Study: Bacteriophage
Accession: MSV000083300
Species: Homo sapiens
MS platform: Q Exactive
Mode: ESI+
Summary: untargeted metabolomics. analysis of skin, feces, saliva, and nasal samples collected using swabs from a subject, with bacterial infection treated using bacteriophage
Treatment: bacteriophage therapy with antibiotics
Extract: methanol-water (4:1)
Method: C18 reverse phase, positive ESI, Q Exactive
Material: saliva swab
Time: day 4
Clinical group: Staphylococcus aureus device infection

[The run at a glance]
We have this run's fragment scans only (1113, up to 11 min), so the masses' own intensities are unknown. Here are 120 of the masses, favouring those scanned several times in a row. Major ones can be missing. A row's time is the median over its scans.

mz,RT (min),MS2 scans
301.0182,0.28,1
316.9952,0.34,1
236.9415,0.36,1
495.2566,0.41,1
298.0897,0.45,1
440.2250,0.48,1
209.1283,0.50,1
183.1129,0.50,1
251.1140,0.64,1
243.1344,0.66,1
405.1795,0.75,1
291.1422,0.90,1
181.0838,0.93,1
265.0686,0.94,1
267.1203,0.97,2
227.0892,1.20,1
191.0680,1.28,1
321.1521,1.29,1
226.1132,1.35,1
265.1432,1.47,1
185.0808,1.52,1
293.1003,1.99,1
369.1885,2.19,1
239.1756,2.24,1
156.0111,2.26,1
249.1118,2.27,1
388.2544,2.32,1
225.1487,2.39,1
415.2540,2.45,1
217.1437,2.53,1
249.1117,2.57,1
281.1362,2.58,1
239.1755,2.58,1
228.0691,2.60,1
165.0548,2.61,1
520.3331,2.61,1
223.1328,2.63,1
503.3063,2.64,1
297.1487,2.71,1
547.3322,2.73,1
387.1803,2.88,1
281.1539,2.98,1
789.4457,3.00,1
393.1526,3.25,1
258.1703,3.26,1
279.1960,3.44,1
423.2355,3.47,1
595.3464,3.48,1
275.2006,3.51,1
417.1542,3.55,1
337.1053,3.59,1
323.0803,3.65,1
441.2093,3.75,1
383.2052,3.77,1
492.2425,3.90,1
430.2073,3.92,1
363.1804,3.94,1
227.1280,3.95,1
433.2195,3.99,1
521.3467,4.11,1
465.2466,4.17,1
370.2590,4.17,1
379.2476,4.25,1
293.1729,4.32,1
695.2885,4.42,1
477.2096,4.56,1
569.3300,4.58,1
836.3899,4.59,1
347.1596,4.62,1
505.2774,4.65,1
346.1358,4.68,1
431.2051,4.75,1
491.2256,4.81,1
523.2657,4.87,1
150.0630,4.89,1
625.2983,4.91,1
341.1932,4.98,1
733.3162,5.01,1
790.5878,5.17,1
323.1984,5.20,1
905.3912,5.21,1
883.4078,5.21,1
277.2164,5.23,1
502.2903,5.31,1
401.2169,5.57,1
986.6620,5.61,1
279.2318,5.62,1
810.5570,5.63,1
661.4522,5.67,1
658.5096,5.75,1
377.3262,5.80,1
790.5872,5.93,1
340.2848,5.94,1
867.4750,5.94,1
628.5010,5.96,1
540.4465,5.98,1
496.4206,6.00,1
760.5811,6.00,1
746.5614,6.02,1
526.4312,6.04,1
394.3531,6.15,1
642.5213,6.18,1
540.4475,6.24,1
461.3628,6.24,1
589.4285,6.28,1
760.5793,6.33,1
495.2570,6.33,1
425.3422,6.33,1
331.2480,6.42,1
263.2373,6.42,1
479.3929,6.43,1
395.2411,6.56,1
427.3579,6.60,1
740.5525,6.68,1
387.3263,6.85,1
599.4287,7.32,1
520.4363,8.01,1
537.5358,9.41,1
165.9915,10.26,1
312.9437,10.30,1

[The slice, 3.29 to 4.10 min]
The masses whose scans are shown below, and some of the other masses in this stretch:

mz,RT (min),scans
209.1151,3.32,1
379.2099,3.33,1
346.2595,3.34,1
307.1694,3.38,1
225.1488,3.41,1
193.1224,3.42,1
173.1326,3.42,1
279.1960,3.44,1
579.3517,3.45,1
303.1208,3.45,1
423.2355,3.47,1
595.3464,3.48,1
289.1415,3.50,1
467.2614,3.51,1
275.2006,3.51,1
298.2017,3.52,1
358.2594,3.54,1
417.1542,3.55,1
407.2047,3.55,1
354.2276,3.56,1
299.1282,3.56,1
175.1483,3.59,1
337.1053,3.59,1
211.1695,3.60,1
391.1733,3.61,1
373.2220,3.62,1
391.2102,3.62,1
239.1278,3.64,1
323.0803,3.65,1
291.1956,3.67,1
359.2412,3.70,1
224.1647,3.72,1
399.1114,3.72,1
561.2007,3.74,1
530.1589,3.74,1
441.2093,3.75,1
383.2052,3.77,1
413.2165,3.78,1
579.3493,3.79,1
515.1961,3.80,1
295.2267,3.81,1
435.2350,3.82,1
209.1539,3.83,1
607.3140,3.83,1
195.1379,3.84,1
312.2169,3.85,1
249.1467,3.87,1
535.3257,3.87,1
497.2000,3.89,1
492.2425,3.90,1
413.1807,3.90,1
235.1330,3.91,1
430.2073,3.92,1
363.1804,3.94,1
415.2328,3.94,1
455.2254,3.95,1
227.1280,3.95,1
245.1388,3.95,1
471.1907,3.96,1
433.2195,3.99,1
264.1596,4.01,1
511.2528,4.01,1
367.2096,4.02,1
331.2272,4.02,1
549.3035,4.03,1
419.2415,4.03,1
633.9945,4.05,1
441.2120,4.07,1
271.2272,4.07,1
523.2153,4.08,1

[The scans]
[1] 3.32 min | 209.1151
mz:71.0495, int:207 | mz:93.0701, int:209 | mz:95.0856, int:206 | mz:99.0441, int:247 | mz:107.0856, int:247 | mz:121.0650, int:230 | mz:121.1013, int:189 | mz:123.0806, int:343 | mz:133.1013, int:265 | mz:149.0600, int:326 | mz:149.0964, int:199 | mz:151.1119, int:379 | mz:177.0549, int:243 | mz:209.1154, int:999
Tentative composition C10H18NaO3+. The call may need more than this one scan.
Annotated peaks:
- 209.1154 = C10H18NaO3+ precursor
- 151.1119 = C10H15O+
- 149.0964 = C10H13O+
- 133.1013 = C10H13+
- 123.0806 = C8H11O+
- 121.1013 = C9H13+
- 121.0650 = C8H9O+
- 107.0856 = C8H11+
- 99.0441 = C5H7O2+
- 95.0856 = C7H11+
- 93.0701 = C7H9+
- 71.0495 = C4H7O+

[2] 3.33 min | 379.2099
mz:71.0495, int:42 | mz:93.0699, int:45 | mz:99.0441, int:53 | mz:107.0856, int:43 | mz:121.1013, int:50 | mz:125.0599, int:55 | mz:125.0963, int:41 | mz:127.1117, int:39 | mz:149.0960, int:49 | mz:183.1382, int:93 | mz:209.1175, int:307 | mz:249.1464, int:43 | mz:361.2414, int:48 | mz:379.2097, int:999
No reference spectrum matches. Ranked ion formulas (unconfirmed): C19H32NaO6+ 0.20. Low-mass fragments fit 149.0960 C10H13O+, 127.1117 C8H15O+, 125.0963 C8H13O+, 125.0599 C7H9O2+, 121.1013 C9H13+, 107.0856 C8H11+, 99.0441 C5H7O2+, 93.0699 C7H9+, 71.0495 C4H7O+.

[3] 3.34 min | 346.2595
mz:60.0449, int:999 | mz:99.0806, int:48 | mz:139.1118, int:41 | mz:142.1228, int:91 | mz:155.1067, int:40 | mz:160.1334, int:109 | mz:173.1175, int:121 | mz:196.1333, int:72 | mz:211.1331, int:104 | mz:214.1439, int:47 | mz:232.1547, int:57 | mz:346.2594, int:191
Tentative composition C18H36NO5+. This scan alone may not settle the call.
Annotated peaks:
- 346.2594 = C18H36NO5+ precursor
- 232.1547 = C11H22NO4+
- 214.1439 = C11H20NO3+
- 173.1175 = C9H17O3+
- 160.1334 = C8H18NO2+
- 155.1067 = C9H15O2+
- 139.1118 = C9H15O+
- 99.0806 = C6H11O+

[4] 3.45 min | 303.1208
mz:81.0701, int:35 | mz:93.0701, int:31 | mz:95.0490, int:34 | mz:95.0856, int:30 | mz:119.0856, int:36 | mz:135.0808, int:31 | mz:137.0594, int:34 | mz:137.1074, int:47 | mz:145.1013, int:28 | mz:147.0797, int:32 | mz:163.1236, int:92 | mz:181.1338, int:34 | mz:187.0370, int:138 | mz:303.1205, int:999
Tentative composition C15H20NaO5+. This scan alone may not settle the call.
Annotated peaks:
- 303.1205 = C15H20NaO5+ precursor
- 187.0370 = C9H8NaO3+
- 147.0797 = C10H11O+
- 145.1013 = C11H13+
- 137.0594 = C8H9O2+
- 135.0808 = C9H11O+
- 119.0856 = C9H11+
- 95.0856 = C7H11+
- 95.0490 = C6H7O+
- 93.0701 = C7H9+
- 81.0701 = C6H9+

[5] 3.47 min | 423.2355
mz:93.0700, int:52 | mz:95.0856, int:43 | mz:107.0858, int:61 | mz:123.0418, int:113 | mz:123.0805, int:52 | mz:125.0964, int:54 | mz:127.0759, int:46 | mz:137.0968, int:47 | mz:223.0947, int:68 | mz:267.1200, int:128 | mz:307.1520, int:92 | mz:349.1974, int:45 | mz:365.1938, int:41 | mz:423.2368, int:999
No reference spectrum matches. No confident formula. Low-mass fragments fit 137.0968 C9H13O+, 127.0759 C7H11O2+, 125.0964 C8H13O+, 123.0805 C8H11O+, 107.0858 C8H11+, 95.0856 C7H11+, 93.0700 C7H9+.

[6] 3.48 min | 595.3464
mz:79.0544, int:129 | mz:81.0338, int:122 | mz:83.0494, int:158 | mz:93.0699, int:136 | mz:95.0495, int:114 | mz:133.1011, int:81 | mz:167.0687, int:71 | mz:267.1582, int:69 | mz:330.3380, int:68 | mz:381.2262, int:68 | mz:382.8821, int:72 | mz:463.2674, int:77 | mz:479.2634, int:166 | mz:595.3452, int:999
Tentative composition C32H51O10+. This scan alone may not settle the call.
Annotated peaks:
- 595.3452 = C32H51O10+ precursor
- 479.2634 = C26H39O8+
- 381.2262 = C21H33O6+
- 133.1011 = C10H13+
- 95.0495 = C6H7O+
- 93.0699 = C7H9+
- 83.0494 = C5H7O+
- 81.0338 = C5H5O+
- 79.0544 = C6H7+

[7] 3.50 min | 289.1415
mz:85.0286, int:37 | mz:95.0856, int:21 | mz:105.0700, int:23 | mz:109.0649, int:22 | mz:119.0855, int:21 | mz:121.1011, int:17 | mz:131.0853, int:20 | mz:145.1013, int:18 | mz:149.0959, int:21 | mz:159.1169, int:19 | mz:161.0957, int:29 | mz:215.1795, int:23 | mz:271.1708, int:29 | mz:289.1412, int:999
Tentative composition C15H22NaO4+.
Annotated peaks:
- 289.1412 = C15H22NaO4+ precursor
- 161.0957 = C11H13O+
- 159.1169 = C12H15+
- 149.0959 = C10H13O+
- 145.1013 = C11H13+
- 131.0853 = C10H11+
- 121.1011 = C9H13+
- 119.0855 = C9H11+
- 109.0649 = C7H9O+
- 105.0700 = C8H9+
- 95.0856 = C7H11+
- 85.0286 = C4H5O2+

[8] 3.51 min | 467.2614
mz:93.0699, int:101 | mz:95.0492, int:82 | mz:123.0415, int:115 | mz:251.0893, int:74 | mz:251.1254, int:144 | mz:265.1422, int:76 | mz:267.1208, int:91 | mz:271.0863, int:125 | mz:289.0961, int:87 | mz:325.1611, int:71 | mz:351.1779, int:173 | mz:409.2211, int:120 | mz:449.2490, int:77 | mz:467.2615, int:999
Tentative composition C23H40NaO8+.
Annotated peaks:
- 467.2615 = C23H40NaO8+ precursor
- 351.1779 = C17H28NaO6+
- 267.1208 = C12H20NaO5+
- 265.1422 = C13H22NaO4+
- 251.1254 = C12H20NaO4+
- 251.0893 = C11H16NaO5+
- 123.0415 = C5H8NaO2+
- 95.0492 = C6H7O+
- 93.0699 = C7H9+

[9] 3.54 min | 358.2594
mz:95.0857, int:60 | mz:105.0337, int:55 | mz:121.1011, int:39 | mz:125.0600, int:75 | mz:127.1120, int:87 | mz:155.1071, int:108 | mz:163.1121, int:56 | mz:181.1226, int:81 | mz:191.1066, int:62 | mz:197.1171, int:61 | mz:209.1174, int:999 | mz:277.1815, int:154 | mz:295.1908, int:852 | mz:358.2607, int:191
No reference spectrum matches. Ranked ion formulas (unconfirmed): C19H36NO5+ 0.34. Low-mass fragments fit 155.1071 C9H15O2+, 127.1120 C8H15O+, 125.0600 C7H9O2+, 95.0857 C7H11+.

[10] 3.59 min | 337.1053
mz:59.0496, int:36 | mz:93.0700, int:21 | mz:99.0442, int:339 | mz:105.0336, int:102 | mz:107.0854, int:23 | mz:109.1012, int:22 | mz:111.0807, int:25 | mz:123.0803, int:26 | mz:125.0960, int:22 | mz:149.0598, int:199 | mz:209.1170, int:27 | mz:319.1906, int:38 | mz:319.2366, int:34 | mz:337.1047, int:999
Tentative composition C15H22KO6+. This scan alone may not settle the call.
Annotated peaks:
- 337.1047 = C15H22KO6+ precursor
- 209.1170 = C12H17O3+
- 149.0598 = C9H9O2+
- 125.0960 = C8H13O+
- 123.0803 = C8H11O+
- 111.0807 = C7H11O+
- 109.1012 = C8H13+
- 107.0854 = C8H11+
- 105.0336 = C7H5O+
- 99.0442 = C5H7O2+
- 93.0700 = C7H9+
- 59.0496 = C3H7O+

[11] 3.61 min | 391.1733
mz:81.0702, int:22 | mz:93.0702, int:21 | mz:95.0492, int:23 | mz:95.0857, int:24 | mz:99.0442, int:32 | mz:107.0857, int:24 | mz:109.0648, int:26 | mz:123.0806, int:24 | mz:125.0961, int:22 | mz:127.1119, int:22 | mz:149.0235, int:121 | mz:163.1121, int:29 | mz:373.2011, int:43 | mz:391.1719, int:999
Tentative composition C19H28NaO7+.
Annotated peaks:
- 391.1719 = C19H28NaO7+ precursor
- 163.1121 = C11H15O+
- 149.0235 = C8H5O3+
- 127.1119 = C8H15O+
- 125.0961 = C8H13O+
- 123.0806 = C8H11O+
- 109.0648 = C7H9O+
- 107.0857 = C8H11+
- 99.0442 = C5H7O2+
- 95.0857 = C7H11+
- 95.0492 = C6H7O+
- 93.0702 = C7H9+
- 81.0702 = C6H9+

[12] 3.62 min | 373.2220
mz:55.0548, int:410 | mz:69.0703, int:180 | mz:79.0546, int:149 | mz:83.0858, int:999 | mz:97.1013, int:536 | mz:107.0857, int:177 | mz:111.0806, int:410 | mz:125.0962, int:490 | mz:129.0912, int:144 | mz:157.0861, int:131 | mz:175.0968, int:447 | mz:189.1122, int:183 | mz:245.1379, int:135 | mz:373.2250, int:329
Tentative composition C19H33O7+.
Annotated peaks:
- 373.2250 = C19H33O7+ precursor
- 245.1379 = C12H21O5+
- 189.1122 = C9H17O4+
- 175.0968 = C8H15O4+
- 157.0861 = C8H13O3+
- 129.0912 = C7H13O2+
- 125.0962 = C8H13O+
- 111.0806 = C7H11O+
- 107.0857 = C8H11+
- 97.1013 = C7H13+
- 83.0858 = C6H11+
- 79.0546 = C6H7+
- 69.0703 = C5H9+
- 55.0548 = C4H7+

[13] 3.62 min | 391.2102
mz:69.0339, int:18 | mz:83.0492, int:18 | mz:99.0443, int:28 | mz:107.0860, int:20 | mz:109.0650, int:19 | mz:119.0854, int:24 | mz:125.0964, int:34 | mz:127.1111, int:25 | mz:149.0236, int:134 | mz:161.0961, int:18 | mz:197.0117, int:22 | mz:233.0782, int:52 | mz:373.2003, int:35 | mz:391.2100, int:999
Tentative composition C20H32NaO6+. This scan alone may not settle the call.
Annotated peaks:
- 391.2100 = C20H32NaO6+ precursor
- 373.2003 = C20H30NaO5+
- 233.0782 = C11H14NaO4+
- 161.0961 = C11H13O+
- 149.0236 = C8H5O3+
- 127.1111 = C8H15O+
- 125.0964 = C8H13O+
- 119.0854 = C9H11+
- 109.0650 = C7H9O+
- 107.0860 = C8H11+
- 99.0443 = C5H7O2+
- 83.0492 = C5H7O+
- 69.0339 = C4H5O+

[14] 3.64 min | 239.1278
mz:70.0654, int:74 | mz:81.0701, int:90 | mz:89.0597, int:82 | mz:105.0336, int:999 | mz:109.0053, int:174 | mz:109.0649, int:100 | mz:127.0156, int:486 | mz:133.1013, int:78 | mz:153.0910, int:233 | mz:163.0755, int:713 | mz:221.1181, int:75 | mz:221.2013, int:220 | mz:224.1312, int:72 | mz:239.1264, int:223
Likely formula C13H18O4 ([M+H]+, ion C13H19O4+). Likely class: Benzene and substituted derivatives.
Annotated peaks:
- 239.1264 = C13H19O4+ precursor
- 221.1181 = C13H17O3+
- 163.0755 = C10H11O2+
- 153.0910 = C9H13O2+
- 133.1013 = C10H13+
- 109.0649 = C7H9O+
- 105.0336 = C7H5O+
- 89.0597 = C4H9O2+
- 81.0701 = C6H9+

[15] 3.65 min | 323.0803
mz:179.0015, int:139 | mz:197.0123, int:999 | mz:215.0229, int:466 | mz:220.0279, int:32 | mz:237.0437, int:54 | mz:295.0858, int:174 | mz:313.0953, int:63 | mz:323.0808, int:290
Reads as metal adduct ion.

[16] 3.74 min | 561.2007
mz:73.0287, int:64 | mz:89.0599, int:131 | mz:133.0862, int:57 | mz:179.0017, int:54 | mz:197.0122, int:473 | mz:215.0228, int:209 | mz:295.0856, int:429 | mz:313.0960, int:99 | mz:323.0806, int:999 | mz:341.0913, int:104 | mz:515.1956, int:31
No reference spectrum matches. Ranked ion formulas (unconfirmed): C25H39O10P2+ 0.11. Low-mass fragments fit 133.0862 C6H13O3+, 89.0599 C4H9O2+, 73.0287 C3H5O2+.

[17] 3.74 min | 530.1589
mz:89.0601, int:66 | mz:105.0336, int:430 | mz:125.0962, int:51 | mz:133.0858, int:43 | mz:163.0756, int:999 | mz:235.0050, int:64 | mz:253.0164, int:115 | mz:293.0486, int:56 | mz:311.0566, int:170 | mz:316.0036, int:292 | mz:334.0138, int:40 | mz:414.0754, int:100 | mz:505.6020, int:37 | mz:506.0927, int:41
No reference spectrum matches. Ranked ion formulas (unconfirmed): C25H28N3O8S+ 0.21. Low-mass fragments fit 125.0962 C8H13O+, 89.0601 C4H9O2+.

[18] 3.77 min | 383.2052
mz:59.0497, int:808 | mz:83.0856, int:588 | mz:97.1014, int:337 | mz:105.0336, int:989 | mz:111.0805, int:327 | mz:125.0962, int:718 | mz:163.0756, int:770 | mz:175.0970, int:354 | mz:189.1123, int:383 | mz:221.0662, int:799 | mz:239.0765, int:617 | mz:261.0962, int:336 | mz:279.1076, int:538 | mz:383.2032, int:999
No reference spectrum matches. Ranked ion formulas (unconfirmed): C20H31O7+ 0.20. Low-mass fragments fit 125.0962 C8H13O+, 111.0805 C7H11O+, 97.1014 C7H13+, 83.0856 C6H11+, 59.0497 C3H7O+.

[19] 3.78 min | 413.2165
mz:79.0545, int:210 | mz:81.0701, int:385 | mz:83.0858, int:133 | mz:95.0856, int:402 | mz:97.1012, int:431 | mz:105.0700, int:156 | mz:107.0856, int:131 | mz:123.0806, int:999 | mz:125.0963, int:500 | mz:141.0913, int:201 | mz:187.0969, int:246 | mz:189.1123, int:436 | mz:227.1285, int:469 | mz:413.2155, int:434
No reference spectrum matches. Ranked ion formulas (unconfirmed): C21H33O8+ 0.69. The first would be C21H32O8 as [M+H]+. If C21H33O8+: assigned product ions: 227.1285 C12H19O4+, 189.1123 C9H17O4+, 187.0969 C9H15O4+, 141.0913 C8H13O2+, 125.0963 C8H13O+, 123.0806 C8H11O+, 107.0856 C8H11+, 105.0700 C8H9+, 97.1012 C7H13+, 95.0856 C7H11+, 83.0858 C6H11+, 81.0701 C6H9+, 79.0545 C6H7+.

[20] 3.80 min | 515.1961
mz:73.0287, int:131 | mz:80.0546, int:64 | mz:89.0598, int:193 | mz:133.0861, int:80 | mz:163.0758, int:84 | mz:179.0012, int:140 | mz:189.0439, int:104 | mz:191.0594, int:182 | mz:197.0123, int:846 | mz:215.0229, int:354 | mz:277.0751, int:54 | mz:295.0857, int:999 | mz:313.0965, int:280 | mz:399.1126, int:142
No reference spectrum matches. Ranked ion formulas (unconfirmed): C25H31N4O6S+ 0.11. Low-mass fragments fit 133.0861 C6H13O3+, 89.0598 C4H9O2+, 73.0287 C3H5O2+. Commonly read as 89.0598 (polyethylene glycol unit), though other structures fit.

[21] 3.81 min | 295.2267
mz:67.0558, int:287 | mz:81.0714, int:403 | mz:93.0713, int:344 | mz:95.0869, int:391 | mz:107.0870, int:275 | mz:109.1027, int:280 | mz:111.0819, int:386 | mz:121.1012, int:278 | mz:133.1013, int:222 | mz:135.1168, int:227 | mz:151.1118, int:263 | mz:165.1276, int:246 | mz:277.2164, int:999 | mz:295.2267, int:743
The ion is C18H31O3+. This scan alone may not settle the call.

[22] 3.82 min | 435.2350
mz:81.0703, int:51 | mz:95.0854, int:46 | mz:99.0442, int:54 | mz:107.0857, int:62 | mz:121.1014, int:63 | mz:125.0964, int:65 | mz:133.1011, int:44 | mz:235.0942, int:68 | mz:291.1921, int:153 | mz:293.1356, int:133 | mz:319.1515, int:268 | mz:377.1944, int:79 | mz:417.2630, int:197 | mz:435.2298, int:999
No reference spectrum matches. No confident formula. Low-mass fragments fit 133.1011 C10H13+, 125.0964 C8H13O+, 121.1014 C9H13+, 107.0857 C8H11+, 99.0442 C5H7O2+, 95.0854 C7H11+, 81.0703 C6H9+.

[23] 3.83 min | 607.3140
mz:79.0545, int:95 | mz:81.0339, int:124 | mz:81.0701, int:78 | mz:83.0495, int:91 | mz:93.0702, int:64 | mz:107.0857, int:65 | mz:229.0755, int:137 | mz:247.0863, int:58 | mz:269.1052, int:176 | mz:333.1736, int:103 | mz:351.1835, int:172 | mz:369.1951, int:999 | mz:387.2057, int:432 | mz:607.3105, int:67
Likely formula C33H42N4O7 ([M+H]+, ion C33H43N4O7+). Likely class: Tetrapyrroles and derivatives. This scan alone may not settle the call.
Annotated peaks:
- 607.3105 = C33H43N4O7+ precursor
- 387.2057 = C25H27N2O2+
- 369.1951 = C25H25N2O+
- 351.1835 = C22H25NO3+•
- 333.1736 = C22H23NO2+•
- 269.1052 = C16H15NO3+•
- 247.0863 = C16H11N2O+
- 229.0755 = C16H9N2+
- 107.0857 = C8H11+
- 93.0702 = C7H9+
- 83.0495 = C5H7O+
- 81.0701 = C6H9+
- 81.0339 = C5H5O+
- 79.0545 = C6H7+

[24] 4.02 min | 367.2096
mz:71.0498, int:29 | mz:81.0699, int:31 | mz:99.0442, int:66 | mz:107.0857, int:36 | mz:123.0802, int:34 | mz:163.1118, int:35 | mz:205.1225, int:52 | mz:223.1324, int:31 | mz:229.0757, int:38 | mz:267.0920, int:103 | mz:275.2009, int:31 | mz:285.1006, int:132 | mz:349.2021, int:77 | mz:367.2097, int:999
Tentative composition C18H32NaO6+. The call may need more than this one scan.
Annotated peaks:
- 367.2097 = C18H32NaO6+ precursor
- 275.2009 = C18H27O2+
- 223.1324 = C13H19O3+
- 163.1118 = C11H15O+
- 123.0802 = C8H11O+
- 107.0857 = C8H11+
- 99.0442 = C5H7O2+
- 81.0699 = C6H9+
- 71.0498 = C4H7O+

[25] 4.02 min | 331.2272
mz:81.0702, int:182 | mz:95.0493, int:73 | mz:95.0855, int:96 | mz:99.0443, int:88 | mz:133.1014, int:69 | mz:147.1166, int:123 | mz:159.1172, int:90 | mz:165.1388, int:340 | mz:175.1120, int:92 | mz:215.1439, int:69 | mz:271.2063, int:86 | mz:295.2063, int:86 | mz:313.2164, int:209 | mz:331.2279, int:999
The ion is C21H31O3+. Likely class: Steroids and steroid derivatives.
Annotated peaks:
- 331.2279 = C21H31O3+ precursor
- 313.2164 = C21H29O2+
- 295.2063 = C21H27O+
- 271.2063 = C19H27O+
- 215.1439 = C15H19O+
- 175.1120 = C12H15O+
- 159.1172 = C12H15+
- 147.1166 = C11H15+
- 133.1014 = C10H13+
- 99.0443 = C5H7O2+
- 95.0855 = C7H11+
- 95.0493 = C6H7O+
- 81.0702 = C6H9+
Structure candidates for C21H30O3 [M+H]+, most likely first:
- 3alpha-hydroxy-7-ene-6,20-dione, CC(=O)C1CCC2C3=CC(=O)C4CC(O)CCC4(C)C3CCC12C (0.09)
- 7-Ketopregnenolone, CC(=O)C1CCC2C3C(=O)C=C4CC(O)CCC4(C)C3CCC12C (0.03)
- something else (0.88)

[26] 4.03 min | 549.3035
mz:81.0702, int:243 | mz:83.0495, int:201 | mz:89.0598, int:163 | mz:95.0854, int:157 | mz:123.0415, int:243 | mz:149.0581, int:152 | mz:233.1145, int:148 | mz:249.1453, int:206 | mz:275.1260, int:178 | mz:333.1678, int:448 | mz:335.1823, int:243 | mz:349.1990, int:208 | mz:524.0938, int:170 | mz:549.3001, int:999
Tentative composition C28H46NaO9+.
Annotated peaks:
- 549.3001 = C28H46NaO9+ precursor
- 349.1990 = C18H30NaO5+
- 335.1823 = C17H28NaO5+
- 333.1678 = C17H26NaO5+
- 275.1260 = C14H20NaO4+
- 233.1145 = C12H18NaO3+
- 149.0581 = C7H10NaO2+
- 123.0415 = C5H8NaO2+
- 95.0854 = C7H11+
- 89.0598 = C4H9O2+
- 83.0495 = C5H7O+
- 81.0702 = C6H9+
Structure candidates for C28H46O9 [M+Na]+, most likely first:
- Butyrolactol A, CC(CC=CC=CCCC=CC=CCCC(C)(C)C)C(O)C(O)C(O)C(O)C(O)C1OC(=O)C(O)C1O (0.19)
- Hythiemoside B, CC(=O)OC(CO)C1(C)C=C2CCC3C(C)(C)C(OC4OC(CO)C(O)C(O)C4O)CCC3(C)C2CC1 (0.04)
- something else (0.77)

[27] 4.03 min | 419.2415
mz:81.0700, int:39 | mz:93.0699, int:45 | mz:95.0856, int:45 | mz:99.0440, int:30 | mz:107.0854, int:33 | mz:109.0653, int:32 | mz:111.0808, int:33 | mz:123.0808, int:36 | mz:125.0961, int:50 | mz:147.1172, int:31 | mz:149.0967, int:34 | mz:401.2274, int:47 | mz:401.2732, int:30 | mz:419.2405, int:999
Tentative composition C22H36NaO6+. This scan alone may not settle the call.
Annotated peaks:
- 419.2405 = C22H36NaO6+ precursor
- 149.0967 = C10H13O+
- 147.1172 = C11H15+
- 125.0961 = C8H13O+
- 123.0808 = C8H11O+
- 111.0808 = C7H11O+
- 109.0653 = C7H9O+
- 107.0854 = C8H11+
- 99.0440 = C5H7O2+
- 95.0856 = C7H11+
- 93.0699 = C7H9+
- 81.0700 = C6H9+

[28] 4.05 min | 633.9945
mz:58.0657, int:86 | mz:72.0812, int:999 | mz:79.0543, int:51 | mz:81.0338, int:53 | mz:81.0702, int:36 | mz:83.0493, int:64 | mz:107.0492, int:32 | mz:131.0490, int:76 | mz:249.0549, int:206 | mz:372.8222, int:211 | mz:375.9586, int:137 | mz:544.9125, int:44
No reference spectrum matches. No confident formula. Low-mass fragments fit 83.0493 C5H7O+, 81.0338 C5H5O+, 79.0543 C6H7+, 72.0812 C4H10N+, 58.0657 C3H8N+.

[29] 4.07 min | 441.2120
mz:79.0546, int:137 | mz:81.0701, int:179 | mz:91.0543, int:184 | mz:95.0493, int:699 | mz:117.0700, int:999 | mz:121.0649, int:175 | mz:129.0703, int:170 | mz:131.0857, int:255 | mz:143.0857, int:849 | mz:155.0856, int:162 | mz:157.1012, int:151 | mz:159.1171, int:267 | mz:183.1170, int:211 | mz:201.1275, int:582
Likely formula C22H32O9 ([M+H]+, ion C22H33O9+).
Annotated peaks:
- 201.1275 = C14H17O+
- 183.1170 = C14H15+
- 159.1171 = C12H15+
- 157.1012 = C12H13+
- 155.0856 = C12H11+
- 143.0857 = C11H11+
- 131.0857 = C10H11+
- 129.0703 = C10H9+
- 121.0649 = C8H9O+
- 117.0700 = C9H9+
- 95.0493 = C6H7O+
- 91.0543 = C7H7+
- 81.0701 = C6H9+
- 79.0546 = C6H7+

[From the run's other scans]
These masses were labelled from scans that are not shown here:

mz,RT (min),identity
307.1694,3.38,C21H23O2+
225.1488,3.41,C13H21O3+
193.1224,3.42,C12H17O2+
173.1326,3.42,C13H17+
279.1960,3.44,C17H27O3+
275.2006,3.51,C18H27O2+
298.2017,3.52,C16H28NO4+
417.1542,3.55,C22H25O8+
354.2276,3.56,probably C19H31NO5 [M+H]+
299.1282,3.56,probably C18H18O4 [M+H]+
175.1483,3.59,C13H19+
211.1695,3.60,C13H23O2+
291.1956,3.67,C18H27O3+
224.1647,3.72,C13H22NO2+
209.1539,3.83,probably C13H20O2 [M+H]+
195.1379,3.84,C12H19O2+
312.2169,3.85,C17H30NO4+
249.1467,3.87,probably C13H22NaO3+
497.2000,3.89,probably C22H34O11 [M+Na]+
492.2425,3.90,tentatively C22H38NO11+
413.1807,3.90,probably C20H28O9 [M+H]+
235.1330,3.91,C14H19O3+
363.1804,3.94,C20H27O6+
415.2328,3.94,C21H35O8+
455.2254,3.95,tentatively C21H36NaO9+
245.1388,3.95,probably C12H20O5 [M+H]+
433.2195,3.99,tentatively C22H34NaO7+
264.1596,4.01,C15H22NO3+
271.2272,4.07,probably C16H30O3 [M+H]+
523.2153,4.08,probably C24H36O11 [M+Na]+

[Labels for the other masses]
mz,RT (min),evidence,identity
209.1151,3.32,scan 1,tentatively C10H18NaO3+
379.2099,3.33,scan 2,unknown
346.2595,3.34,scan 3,tentatively C18H36NO5+
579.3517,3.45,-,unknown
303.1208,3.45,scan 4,tentatively C15H20NaO5+
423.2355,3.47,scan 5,unknown
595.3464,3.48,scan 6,tentatively C32H51O10+
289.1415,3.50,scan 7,tentatively C15H22NaO4+
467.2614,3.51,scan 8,tentatively C23H40NaO8+
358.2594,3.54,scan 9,unknown
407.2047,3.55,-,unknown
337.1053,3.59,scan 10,tentatively C15H22KO6+
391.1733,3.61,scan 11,tentatively C19H28NaO7+
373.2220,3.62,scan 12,tentatively C19H33O7+
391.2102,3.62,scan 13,tentatively C20H32NaO6+
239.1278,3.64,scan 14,probably C13H18O4 [M+H]+
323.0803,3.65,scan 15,probably a metal adduct ion
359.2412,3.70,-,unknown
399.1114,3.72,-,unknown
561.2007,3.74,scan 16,unknown
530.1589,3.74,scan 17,unknown
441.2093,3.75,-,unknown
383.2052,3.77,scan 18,unknown
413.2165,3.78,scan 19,unknown
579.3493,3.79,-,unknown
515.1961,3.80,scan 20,unknown
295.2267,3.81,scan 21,probably C18H31O3+
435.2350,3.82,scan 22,unknown
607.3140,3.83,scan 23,probably C33H42N4O7 [M+H]+
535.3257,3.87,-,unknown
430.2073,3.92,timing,probably [M+NH4]+ of the molecule that gives 413.1807 (C20H28O9)
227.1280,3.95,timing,probably [M+H-H2O]+ of the molecule that gives 245.1388 (C12H20O5)
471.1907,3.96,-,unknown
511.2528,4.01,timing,probably [2M+Na]+ of the molecule that gives 245.1388 (C12H20O5)
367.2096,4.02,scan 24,tentatively C18H32NaO6+
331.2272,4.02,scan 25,C21H31O3+
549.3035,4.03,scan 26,tentatively C28H46NaO9+
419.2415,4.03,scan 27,tentatively C22H36NaO6+
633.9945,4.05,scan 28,unknown
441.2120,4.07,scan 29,probably C22H32O9 [M+H]+

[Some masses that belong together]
- At 3.90 min, 2 masses probably come from one molecule, C20H28O9: 413.1807 [M+H]+ and 430.2073 [M+NH4]+.
- At 3.95 min, 3 masses probably come from one molecule, C12H20O5: 245.1388 [M+H]+, 227.1280 [M+H-H2O]+ and 511.2528 [2M+Na]+.